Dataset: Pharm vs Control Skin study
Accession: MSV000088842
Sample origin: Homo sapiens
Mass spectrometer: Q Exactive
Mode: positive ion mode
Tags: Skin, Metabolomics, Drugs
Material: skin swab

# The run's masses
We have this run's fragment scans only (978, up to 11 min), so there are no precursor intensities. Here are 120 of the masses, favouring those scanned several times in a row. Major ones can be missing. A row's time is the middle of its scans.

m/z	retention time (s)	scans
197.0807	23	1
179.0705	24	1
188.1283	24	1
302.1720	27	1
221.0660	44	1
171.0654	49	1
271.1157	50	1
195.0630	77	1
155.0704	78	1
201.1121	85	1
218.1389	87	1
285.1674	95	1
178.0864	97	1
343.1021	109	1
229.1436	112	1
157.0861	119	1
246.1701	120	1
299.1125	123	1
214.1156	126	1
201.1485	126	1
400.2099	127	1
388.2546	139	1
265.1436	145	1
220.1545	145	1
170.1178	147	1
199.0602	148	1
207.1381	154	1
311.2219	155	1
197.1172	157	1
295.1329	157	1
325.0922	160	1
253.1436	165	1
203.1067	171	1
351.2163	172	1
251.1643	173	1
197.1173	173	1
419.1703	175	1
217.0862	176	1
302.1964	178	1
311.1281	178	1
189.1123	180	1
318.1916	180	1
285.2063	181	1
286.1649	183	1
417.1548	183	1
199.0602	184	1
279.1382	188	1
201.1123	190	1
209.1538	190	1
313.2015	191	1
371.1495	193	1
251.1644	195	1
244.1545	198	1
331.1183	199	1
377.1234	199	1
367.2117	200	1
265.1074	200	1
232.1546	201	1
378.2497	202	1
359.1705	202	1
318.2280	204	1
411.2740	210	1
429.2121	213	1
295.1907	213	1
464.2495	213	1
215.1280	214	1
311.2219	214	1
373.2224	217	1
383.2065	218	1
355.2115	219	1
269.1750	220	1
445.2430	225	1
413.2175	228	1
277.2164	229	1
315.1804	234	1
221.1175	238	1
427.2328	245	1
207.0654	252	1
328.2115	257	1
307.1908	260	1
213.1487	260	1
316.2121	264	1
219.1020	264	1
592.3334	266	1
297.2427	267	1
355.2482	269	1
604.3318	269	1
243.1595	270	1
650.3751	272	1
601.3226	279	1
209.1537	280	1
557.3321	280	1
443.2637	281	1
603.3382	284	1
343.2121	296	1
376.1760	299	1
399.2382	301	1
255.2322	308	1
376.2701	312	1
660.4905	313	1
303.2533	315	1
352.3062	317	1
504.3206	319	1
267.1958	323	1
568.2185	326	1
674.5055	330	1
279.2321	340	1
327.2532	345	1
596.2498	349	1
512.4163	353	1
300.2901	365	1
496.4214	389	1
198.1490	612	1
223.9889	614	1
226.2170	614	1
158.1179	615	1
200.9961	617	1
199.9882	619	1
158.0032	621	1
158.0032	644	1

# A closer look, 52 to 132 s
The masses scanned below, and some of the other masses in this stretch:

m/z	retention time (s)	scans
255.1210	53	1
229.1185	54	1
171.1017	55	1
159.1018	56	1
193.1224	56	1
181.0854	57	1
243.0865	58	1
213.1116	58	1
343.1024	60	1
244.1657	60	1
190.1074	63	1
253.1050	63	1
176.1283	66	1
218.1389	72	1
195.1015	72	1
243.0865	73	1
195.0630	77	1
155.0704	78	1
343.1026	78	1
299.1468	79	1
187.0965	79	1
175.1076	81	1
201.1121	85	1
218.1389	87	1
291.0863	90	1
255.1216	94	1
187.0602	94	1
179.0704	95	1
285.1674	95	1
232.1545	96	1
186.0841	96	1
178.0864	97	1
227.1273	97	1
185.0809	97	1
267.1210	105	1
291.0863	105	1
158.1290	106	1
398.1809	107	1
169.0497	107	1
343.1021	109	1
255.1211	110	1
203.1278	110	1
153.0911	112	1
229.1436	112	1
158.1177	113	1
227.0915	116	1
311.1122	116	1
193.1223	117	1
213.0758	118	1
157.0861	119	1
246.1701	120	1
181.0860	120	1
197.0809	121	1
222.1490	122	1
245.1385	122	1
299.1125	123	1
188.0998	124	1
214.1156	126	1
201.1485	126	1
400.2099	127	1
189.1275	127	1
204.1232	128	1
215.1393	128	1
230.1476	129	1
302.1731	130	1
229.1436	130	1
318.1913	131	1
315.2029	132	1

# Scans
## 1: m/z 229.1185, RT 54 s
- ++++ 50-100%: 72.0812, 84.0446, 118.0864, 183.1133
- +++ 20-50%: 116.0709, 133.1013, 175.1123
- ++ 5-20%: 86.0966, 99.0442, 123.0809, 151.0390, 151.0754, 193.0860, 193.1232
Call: Likely formula C10H16N2O4 ([M+H]+, ion C10H17N2O4+). (p = 0.94). Class: Carboxylic acids and derivatives.
Peak formulas, by exact mass: m/z 72.0812 C4H10N+; m/z 84.0446 C4H6NO+; m/z 86.0966 C5H12N+; m/z 99.0442 C5H7O2+; m/z 116.0709 C5H10NO2+; m/z 118.0864 C5H12NO2+; m/z 151.0390 C8H7O3+; m/z 151.0754 C9H11O2+; m/z 183.1133 C9H15N2O2+

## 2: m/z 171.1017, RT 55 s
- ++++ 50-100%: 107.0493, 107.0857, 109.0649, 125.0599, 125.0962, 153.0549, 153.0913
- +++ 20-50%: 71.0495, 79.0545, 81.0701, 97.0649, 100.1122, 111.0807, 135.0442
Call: Likely formula C9H14O3 ([M+H]+, ion C9H15O3+). (p = 0.93).
Peak formulas, by exact mass: m/z 71.0495 C4H7O+; m/z 79.0545 C6H7+; m/z 81.0701 C6H9+; m/z 97.0649 C6H9O+; m/z 107.0493 C7H7O+; m/z 107.0857 C8H11+; m/z 109.0649 C7H9O+; m/z 111.0807 C7H11O+; m/z 125.0599 C7H9O2+; m/z 125.0962 C8H13O+; m/z 153.0913 C9H13O2+

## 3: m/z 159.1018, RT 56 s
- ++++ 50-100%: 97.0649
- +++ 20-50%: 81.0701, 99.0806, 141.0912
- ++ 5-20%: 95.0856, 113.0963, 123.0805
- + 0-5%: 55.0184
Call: Likely formula C8H14O3 ([M+H]+, ion C8H15O3+). (p = 0.95).
Peak formulas, by exact mass: m/z 81.0701 C6H9+; m/z 95.0856 C7H11+; m/z 97.0649 C6H9O+; m/z 99.0806 C6H11O+; m/z 113.0963 C7H13O+; m/z 141.0912 C8H13O2+

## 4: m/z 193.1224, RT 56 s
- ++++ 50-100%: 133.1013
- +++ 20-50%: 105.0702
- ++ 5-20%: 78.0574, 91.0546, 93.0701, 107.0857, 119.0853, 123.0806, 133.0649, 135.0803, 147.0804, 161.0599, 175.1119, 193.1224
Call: The ion is C12H17O2+. (p = 1.00).
Peak formulas, by exact mass: m/z 91.0546 C7H7+; m/z 93.0701 C7H9+; m/z 105.0702 C8H9+; m/z 107.0857 C8H11+; m/z 119.0853 C9H11+; m/z 133.0649 C9H9O+; m/z 133.1013 C10H13+; m/z 135.0803 C9H11O+; m/z 147.0804 C10H11O+; m/z 175.1119 C12H15O+; m/z 193.1224 precursor
Candidates for C12H18O3 [M+H-H2O]+, with the chance of each: Jasmonic acid, CCC=CCC1C(=O)CCC1CC(=O)O: 10%; other: 90%

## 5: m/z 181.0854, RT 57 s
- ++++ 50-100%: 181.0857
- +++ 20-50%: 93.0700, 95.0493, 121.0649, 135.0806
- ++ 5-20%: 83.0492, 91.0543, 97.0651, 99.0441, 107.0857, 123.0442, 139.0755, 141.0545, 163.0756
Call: The ion is C10H13O3+. (p = 1.00).
Peak formulas, by exact mass: m/z 83.0492 C5H7O+; m/z 91.0543 C7H7+; m/z 93.0700 C7H9+; m/z 95.0493 C6H7O+; m/z 97.0651 C6H9O+; m/z 99.0441 C5H7O2+; m/z 107.0857 C8H11+; m/z 121.0649 C8H9O+; m/z 123.0442 C7H7O2+; m/z 135.0806 C9H11O+; m/z 139.0755 C8H11O2+; m/z 141.0545 C7H9O3+; m/z 163.0756 C10H11O2+; m/z 181.0857 precursor

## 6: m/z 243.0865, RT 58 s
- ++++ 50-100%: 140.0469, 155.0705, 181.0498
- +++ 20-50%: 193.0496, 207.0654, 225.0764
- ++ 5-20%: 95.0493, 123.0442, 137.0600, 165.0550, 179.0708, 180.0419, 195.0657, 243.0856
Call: Likely formula C11H14O6 ([M+H]+, ion C11H15O6+). (p = 0.99). Class: Organooxygen compounds.
Peak formulas, by exact mass: m/z 95.0493 C6H7O+; m/z 123.0442 C7H7O2+; m/z 137.0600 C8H9O2+; m/z 140.0469 C7H8O3+•; m/z 155.0705 C8H11O3+; m/z 165.0550 C9H9O3+; m/z 179.0708 C10H11O3+; m/z 180.0419 C9H8O4+•; m/z 181.0498 C9H9O4+; m/z 193.0496 C10H9O4+; m/z 195.0657 C10H11O4+; m/z 207.0654 C11H11O4+; m/z 225.0764 C11H13O5+; m/z 243.0856 precursor
Candidates for C11H14O6 [M+H]+, with the chance of each: 2,3-dihydroxy-1-(4-hydroxy-3,5-dimethoxyphenyl)propan-1-one, COc1cc(C(=O)C(O)CO)cc(OC)c1O: 48%; methyl 2-hydroxy-2-(4-hydroxy-3,5-dimethoxyphenyl)acetate, COC(=O)C(O)c1cc(OC)c(O)c(OC)c1: 4%; other: 48%

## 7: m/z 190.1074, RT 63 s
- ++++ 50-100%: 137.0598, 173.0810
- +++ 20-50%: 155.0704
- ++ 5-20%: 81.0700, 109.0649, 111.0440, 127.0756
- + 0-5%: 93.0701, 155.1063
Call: The ion is C8H16NO4+. (p = 1.00).
Peak formulas, by exact mass: m/z 81.0700 C6H9+; m/z 109.0649 C7H9O+; m/z 111.0440 C6H7O2+; m/z 127.0756 C7H11O2+; m/z 137.0598 C8H9O2+; m/z 155.0704 C8H11O3+; m/z 173.0810 C8H13O4+

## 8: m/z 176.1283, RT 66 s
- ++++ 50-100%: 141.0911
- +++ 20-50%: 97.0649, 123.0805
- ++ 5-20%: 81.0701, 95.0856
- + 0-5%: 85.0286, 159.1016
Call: Likely formula C8H14O3 ([M+NH4]+, ion C8H18NO3+). (p = 0.93).
Peak formulas, by exact mass: m/z 81.0701 C6H9+; m/z 95.0856 C7H11+; m/z 97.0649 C6H9O+; m/z 141.0911 C8H13O2+

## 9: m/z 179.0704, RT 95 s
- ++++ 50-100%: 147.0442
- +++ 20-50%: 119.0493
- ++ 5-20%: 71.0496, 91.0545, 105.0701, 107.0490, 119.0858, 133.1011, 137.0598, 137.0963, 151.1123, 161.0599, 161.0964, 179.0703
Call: Tentatively Methyl 4-hydroxycinnamate, COC(=O)C=Cc1ccc(O)cc1 or a related isomer (C10H10O3, [M+H]+). (p = 0.53).
Peak formulas, by exact mass: m/z 71.0496 C4H7O+; m/z 91.0545 C7H7+; m/z 105.0701 C8H9+; m/z 107.0490 C7H7O+; m/z 119.0493 C8H7O+; m/z 137.0598 C8H9O2+; m/z 147.0442 C9H7O2+; m/z 161.0599 C10H9O2+; m/z 179.0703 precursor
Candidates for C10H10O3 [M+H]+, with the chance of each: Methyl 4-hydroxycinnamate, COC(=O)C=Cc1ccc(O)cc1: 39%; Coniferyl aldehyde, COc1cc(C=CC=O)ccc1O: 7%; other: 54%

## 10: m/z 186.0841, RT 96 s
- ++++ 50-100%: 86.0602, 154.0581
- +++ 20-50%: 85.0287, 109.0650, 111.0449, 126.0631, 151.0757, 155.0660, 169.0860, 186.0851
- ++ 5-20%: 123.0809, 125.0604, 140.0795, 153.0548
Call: The ion is C9H13O4+. The selected precursor is its M+1 isotope peak.

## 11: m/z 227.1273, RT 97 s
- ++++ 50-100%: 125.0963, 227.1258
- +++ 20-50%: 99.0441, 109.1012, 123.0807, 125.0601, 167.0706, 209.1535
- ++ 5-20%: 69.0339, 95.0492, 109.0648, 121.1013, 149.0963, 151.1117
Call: Tentative formulas, best first: C12H19O4+ 0.87. The first would be C12H18O4 as [M+H]+. If C12H19O4+: fragments: 167.0706 C9H11O3+, 151.1117 C10H15O+, 149.0963 C10H13O+, 125.0963 C8H13O+, 125.0601 C7H9O2+, 121.1013 C9H13+, 109.1012 C8H13+, 109.0648 C7H9O+, 99.0441 C5H7O2+, 95.0492 C6H7O+, 69.0339 C4H5O+. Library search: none.

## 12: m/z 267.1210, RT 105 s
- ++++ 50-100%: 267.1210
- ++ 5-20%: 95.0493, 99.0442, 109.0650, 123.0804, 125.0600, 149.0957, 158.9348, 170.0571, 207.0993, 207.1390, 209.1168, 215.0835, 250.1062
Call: Ion formula probably C12H20NaO5+. This scan alone may not settle the call. (p = 0.73).
Peak formulas, by exact mass: m/z 95.0493 C6H7O+; m/z 99.0442 C5H7O2+; m/z 109.0650 C7H9O+; m/z 125.0600 C7H9O2+; m/z 149.0957 C10H13O+; m/z 170.0571 C8H10O4+•; m/z 207.0993 C10H16NaO3+; m/z 209.1168 C12H17O3+; m/z 267.1210 precursor

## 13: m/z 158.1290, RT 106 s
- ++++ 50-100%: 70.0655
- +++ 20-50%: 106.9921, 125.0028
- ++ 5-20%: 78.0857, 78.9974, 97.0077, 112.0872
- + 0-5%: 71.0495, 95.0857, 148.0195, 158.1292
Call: Ion formula probably C7H16N3O+. (p = 0.57).
Peak formulas, by exact mass: m/z 70.0655 C4H8N+; m/z 112.0872 C5H10N3+; m/z 158.1292 precursor

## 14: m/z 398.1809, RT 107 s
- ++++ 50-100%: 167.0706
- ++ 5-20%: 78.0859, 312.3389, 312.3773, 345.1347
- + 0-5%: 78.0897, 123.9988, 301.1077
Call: Ion formula probably C19H28NO8+. This scan alone may not settle the call. (p = 0.84).
Peak formulas, by exact mass: m/z 167.0706 C9H11O3+; m/z 301.1077 C17H17O5+; m/z 345.1347 C19H21O6+

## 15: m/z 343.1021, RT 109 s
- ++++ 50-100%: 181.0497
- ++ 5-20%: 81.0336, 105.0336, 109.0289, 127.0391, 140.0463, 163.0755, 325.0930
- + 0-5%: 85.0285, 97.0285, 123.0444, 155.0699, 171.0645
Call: Tentatively COc1cc(C(=O)OCC2OC(O)C(O)C(O)C2O)cc(OC)c1O or a related isomer (C15H20O10, [M+H-H2O]+). (p = 0.58). Class: Tannins.
Peak formulas, by exact mass: m/z 81.0336 C5H5O+; m/z 85.0285 C4H5O2+; m/z 105.0336 C7H5O+; m/z 109.0289 C6H5O2+; m/z 127.0391 C6H7O3+; m/z 163.0755 C10H11O2+; m/z 181.0497 C9H9O4+; m/z 325.0930 C15H17O8+

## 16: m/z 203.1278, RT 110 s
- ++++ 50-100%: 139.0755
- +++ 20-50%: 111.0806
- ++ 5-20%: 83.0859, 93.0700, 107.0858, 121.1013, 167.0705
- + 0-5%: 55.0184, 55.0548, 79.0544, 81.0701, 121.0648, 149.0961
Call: Tentatively Sebacic acid, O=C(O)CCCCCCCCC(=O)O or a related isomer (C10H18O4, [M+H]+). (p = 0.52).
Peak formulas, by exact mass: m/z 55.0184 C3H3O+; m/z 83.0859 C6H11+; m/z 93.0700 C7H9+; m/z 107.0858 C8H11+; m/z 111.0806 C7H11O+; m/z 121.0648 C8H9O+; m/z 121.1013 C9H13+; m/z 139.0755 C8H11O2+
Candidates for C10H18O4 [M+H]+, with the chance of each: Sebacic acid, O=C(O)CCCCCCCCC(=O)O: 43%; other: 57%

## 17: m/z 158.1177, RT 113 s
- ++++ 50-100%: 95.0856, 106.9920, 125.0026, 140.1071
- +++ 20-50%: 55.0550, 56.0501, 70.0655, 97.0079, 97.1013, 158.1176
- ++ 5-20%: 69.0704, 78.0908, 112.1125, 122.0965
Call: The ion is C8H16NO2+. (p = 0.99).
Peak formulas, by exact mass: m/z 55.0550 C4H7+; m/z 56.0501 C3H6N+; m/z 69.0704 C5H9+; m/z 70.0655 C4H8N+; m/z 95.0856 C7H11+; m/z 97.1013 C7H13+; m/z 112.1125 C7H14N+; m/z 122.0965 C8H12N+; m/z 140.1071 C8H14NO+; m/z 158.1176 precursor

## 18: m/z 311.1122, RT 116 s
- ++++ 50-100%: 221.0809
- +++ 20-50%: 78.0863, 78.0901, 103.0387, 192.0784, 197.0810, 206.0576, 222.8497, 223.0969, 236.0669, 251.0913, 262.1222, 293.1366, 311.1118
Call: Ion formula probably C15H19O7+. This scan alone may not settle the call. (p = 0.76).
Peak formulas, by exact mass: m/z 103.0387 C4H7O3+; m/z 192.0784 C11H12O3+•; m/z 197.0810 C10H13O4+; m/z 206.0576 C11H10O4+•; m/z 221.0809 C12H13O4+; m/z 223.0969 C12H15O4+; m/z 251.0913 C13H15O5+; m/z 311.1118 precursor

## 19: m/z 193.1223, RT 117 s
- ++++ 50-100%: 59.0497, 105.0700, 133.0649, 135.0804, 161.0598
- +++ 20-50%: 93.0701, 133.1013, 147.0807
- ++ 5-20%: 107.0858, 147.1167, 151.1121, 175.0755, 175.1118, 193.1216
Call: The ion is C12H17O2+. (p = 0.99).
Peak formulas, by exact mass: m/z 59.0497 C3H7O+; m/z 93.0701 C7H9+; m/z 105.0700 C8H9+; m/z 107.0858 C8H11+; m/z 133.0649 C9H9O+; m/z 133.1013 C10H13+; m/z 135.0804 C9H11O+; m/z 147.0807 C10H11O+; m/z 147.1167 C11H15+; m/z 151.1121 C10H15O+; m/z 175.1118 C12H15O+; m/z 193.1216 precursor

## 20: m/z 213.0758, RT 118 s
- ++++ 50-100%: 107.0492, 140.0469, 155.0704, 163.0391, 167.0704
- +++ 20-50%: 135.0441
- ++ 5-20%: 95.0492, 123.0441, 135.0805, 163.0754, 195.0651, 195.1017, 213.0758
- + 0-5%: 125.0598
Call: [M+H]+ of C10H12O5, probably Danielone, COc1cc(C(=O)CO)cc(OC)c1O. (p = 0.74). Class: Organooxygen compounds.
Peak formulas, by exact mass: m/z 95.0492 C6H7O+; m/z 107.0492 C7H7O+; m/z 123.0441 C7H7O2+; m/z 125.0598 C7H9O2+; m/z 135.0441 C8H7O2+ methylenedioxybenzyl or methoxybenzoyl; m/z 135.0805 C9H11O+; m/z 140.0469 C7H8O3+•; m/z 155.0704 C8H11O3+; m/z 163.0391 C9H7O3+; m/z 167.0704 C9H11O3+; m/z 195.0651 C10H11O4+; m/z 213.0758 precursor
Candidates for C10H12O5 [M+H]+, with the chance of each: Danielone, COc1cc(C(=O)CO)cc(OC)c1O: 74%; other: 26%

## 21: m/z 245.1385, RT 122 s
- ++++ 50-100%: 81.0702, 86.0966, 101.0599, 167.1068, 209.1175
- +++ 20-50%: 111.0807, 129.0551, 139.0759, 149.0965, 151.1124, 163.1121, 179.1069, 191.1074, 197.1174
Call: Mass differences fit 2 H2O to 209.1175, 3 H2O to 191.1074. Small ions: 167.1068 C10H15O2+, 151.1124 C10H15O+, 139.0759 C8H11O2+, 129.0551 C6H9O3+, 111.0807 C7H11O+, 101.0599 C5H9O2+, 86.0966 C5H12N+, 81.0702 C6H9+. Possible markers: 86.0966 (leucine or isoleucine immonium). No formula scored well. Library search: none.

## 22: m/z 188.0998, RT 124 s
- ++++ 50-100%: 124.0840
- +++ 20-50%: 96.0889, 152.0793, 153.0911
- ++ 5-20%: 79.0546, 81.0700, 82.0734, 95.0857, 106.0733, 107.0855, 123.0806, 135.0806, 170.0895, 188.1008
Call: The ion is C9H15O4+. The selected precursor is its M+1 isotope peak.

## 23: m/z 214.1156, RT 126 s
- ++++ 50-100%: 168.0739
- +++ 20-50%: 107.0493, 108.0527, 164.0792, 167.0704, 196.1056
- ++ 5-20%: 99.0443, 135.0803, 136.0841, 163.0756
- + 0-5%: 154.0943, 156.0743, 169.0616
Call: The ion is C11H17O4+. The selected precursor is its M+1 isotope peak.

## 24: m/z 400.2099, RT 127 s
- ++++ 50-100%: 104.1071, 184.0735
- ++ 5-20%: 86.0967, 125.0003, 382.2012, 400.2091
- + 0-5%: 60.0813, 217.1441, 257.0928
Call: Tentatively the lipid LPC 8:0;O (C16H34NO8P, [M+H]+). (p = 0.62).
Peak formulas, by exact mass: m/z 60.0813 C3H10N+; m/z 86.0967 C5H12N+; m/z 104.1071 C5H14NO+; m/z 125.0003 C2H6O4P+; m/z 184.0735 C5H15NO4P+; m/z 217.1441 C11H21O4+; m/z 400.2091 precursor

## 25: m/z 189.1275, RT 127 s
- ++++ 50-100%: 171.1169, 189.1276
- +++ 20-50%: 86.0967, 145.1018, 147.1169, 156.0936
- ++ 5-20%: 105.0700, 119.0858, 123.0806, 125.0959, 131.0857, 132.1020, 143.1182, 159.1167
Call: Mass differences fit H2O to 171.1169, CH2O to 159.1167, C2H2O to 147.1169. Small ions: 171.1169 C13H15+, 159.1167 C12H15+, 147.1169 C11H15+, 145.1018 C11H13+, 131.0857 C10H11+, 119.0858 C9H11+, 105.0700 C8H9+. No formula scored well. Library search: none.

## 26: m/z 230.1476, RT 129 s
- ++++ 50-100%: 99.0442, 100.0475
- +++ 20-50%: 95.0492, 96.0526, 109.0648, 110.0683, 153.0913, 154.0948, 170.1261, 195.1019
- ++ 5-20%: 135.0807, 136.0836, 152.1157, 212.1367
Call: The ion is C12H21O4+. The selected precursor is its M+1 isotope peak.

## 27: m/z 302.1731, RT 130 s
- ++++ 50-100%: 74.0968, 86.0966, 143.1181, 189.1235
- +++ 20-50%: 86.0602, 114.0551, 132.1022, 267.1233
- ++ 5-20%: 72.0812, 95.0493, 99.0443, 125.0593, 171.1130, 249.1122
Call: Small ions: 171.1130 C8H15N2O2+, 143.1181 C7H15N2O+, 132.1022 C6H14NO2+, 114.0551 C5H8NO2+, 99.0443 C5H7O2+, 95.0493 C6H7O+, 86.0966 C5H12N+, 86.0602 C4H8NO+, 74.0968 C4H12N+, 72.0812 C4H10N+. Possible markers: 86.0966 (leucine or isoleucine immonium). No formula scored well. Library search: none.

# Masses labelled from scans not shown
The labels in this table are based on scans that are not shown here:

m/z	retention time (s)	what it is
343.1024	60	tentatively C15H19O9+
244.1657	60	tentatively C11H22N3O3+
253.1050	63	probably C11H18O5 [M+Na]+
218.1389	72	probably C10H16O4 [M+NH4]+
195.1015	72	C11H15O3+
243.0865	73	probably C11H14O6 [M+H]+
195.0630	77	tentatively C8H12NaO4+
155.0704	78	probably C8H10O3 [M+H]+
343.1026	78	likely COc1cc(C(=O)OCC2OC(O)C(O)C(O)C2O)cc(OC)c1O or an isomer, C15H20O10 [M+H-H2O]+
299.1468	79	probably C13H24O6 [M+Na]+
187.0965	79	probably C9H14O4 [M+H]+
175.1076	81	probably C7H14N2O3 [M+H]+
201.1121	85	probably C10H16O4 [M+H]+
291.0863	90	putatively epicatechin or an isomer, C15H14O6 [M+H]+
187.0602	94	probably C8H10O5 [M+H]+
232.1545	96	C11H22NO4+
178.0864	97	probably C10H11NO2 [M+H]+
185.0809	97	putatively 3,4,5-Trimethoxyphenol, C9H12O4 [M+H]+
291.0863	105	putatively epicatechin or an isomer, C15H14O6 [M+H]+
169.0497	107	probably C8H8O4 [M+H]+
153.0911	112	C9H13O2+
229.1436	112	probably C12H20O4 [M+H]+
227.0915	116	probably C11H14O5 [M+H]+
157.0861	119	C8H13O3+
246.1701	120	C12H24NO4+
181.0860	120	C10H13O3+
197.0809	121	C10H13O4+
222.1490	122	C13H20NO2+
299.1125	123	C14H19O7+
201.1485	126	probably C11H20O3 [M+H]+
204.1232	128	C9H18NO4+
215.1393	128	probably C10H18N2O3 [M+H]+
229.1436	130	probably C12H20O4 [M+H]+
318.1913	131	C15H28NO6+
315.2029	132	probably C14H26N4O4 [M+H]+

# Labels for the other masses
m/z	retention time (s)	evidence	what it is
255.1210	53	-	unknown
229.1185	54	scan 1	probably C10H16N2O4 [M+H]+
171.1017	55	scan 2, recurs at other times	probably C9H14O3 [M+H]+ (perhaps background, or a peak's tail)
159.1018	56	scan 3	probably C8H14O3 [M+H]+
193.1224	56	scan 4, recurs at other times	C12H17O2+ (perhaps background, or a peak's tail)
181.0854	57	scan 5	C10H13O3+
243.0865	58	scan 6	probably C11H14O6 [M+H]+
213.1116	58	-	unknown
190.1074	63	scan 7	C8H16NO4+
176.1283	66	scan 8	probably C8H14O3 [M+NH4]+
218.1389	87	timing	probably [M+NH4]+ of the molecule that gives 201.1121 (C10H16O4)
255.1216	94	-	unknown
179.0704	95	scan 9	tentatively Methyl 4-hydroxycinnamate or an isomer, C10H10O3 [M+H]+
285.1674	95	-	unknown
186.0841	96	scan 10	perhaps an isotope peak of C9H13O4+
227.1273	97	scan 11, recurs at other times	unknown (perhaps background, or a peak's tail)
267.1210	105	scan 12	tentatively C12H20NaO5+
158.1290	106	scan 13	tentatively C7H16N3O+
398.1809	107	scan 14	tentatively C19H28NO8+
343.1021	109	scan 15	tentatively COc1cc(C(=O)OCC2OC(O)C(O)C(O)C2O)cc(OC)c1O or an isomer, C15H20O10 [M+H-H2O]+
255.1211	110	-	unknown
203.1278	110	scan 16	tentatively Sebacic acid or an isomer, C10H18O4 [M+H]+
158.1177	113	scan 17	C8H16NO2+
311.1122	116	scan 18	tentatively C15H19O7+
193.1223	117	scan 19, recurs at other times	C12H17O2+ (perhaps background, or a peak's tail)
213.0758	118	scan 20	likely Danielone, C10H12O5 [M+H]+
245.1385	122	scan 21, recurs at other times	unknown (perhaps background, or a peak's tail)
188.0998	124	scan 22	perhaps an isotope peak of C9H15O4+
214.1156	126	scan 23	perhaps an isotope peak of C11H17O4+
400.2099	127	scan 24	tentatively LPC 8:0;O, C16H34NO8P [M+H]+
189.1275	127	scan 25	unknown
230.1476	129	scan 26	perhaps an isotope peak of C12H21O4+
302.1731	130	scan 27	unknown

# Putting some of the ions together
- At 85 s, 2 masses probably come from one molecule, C10H16O4: 201.1121 [M+H]+ and 218.1389 [M+NH4]+.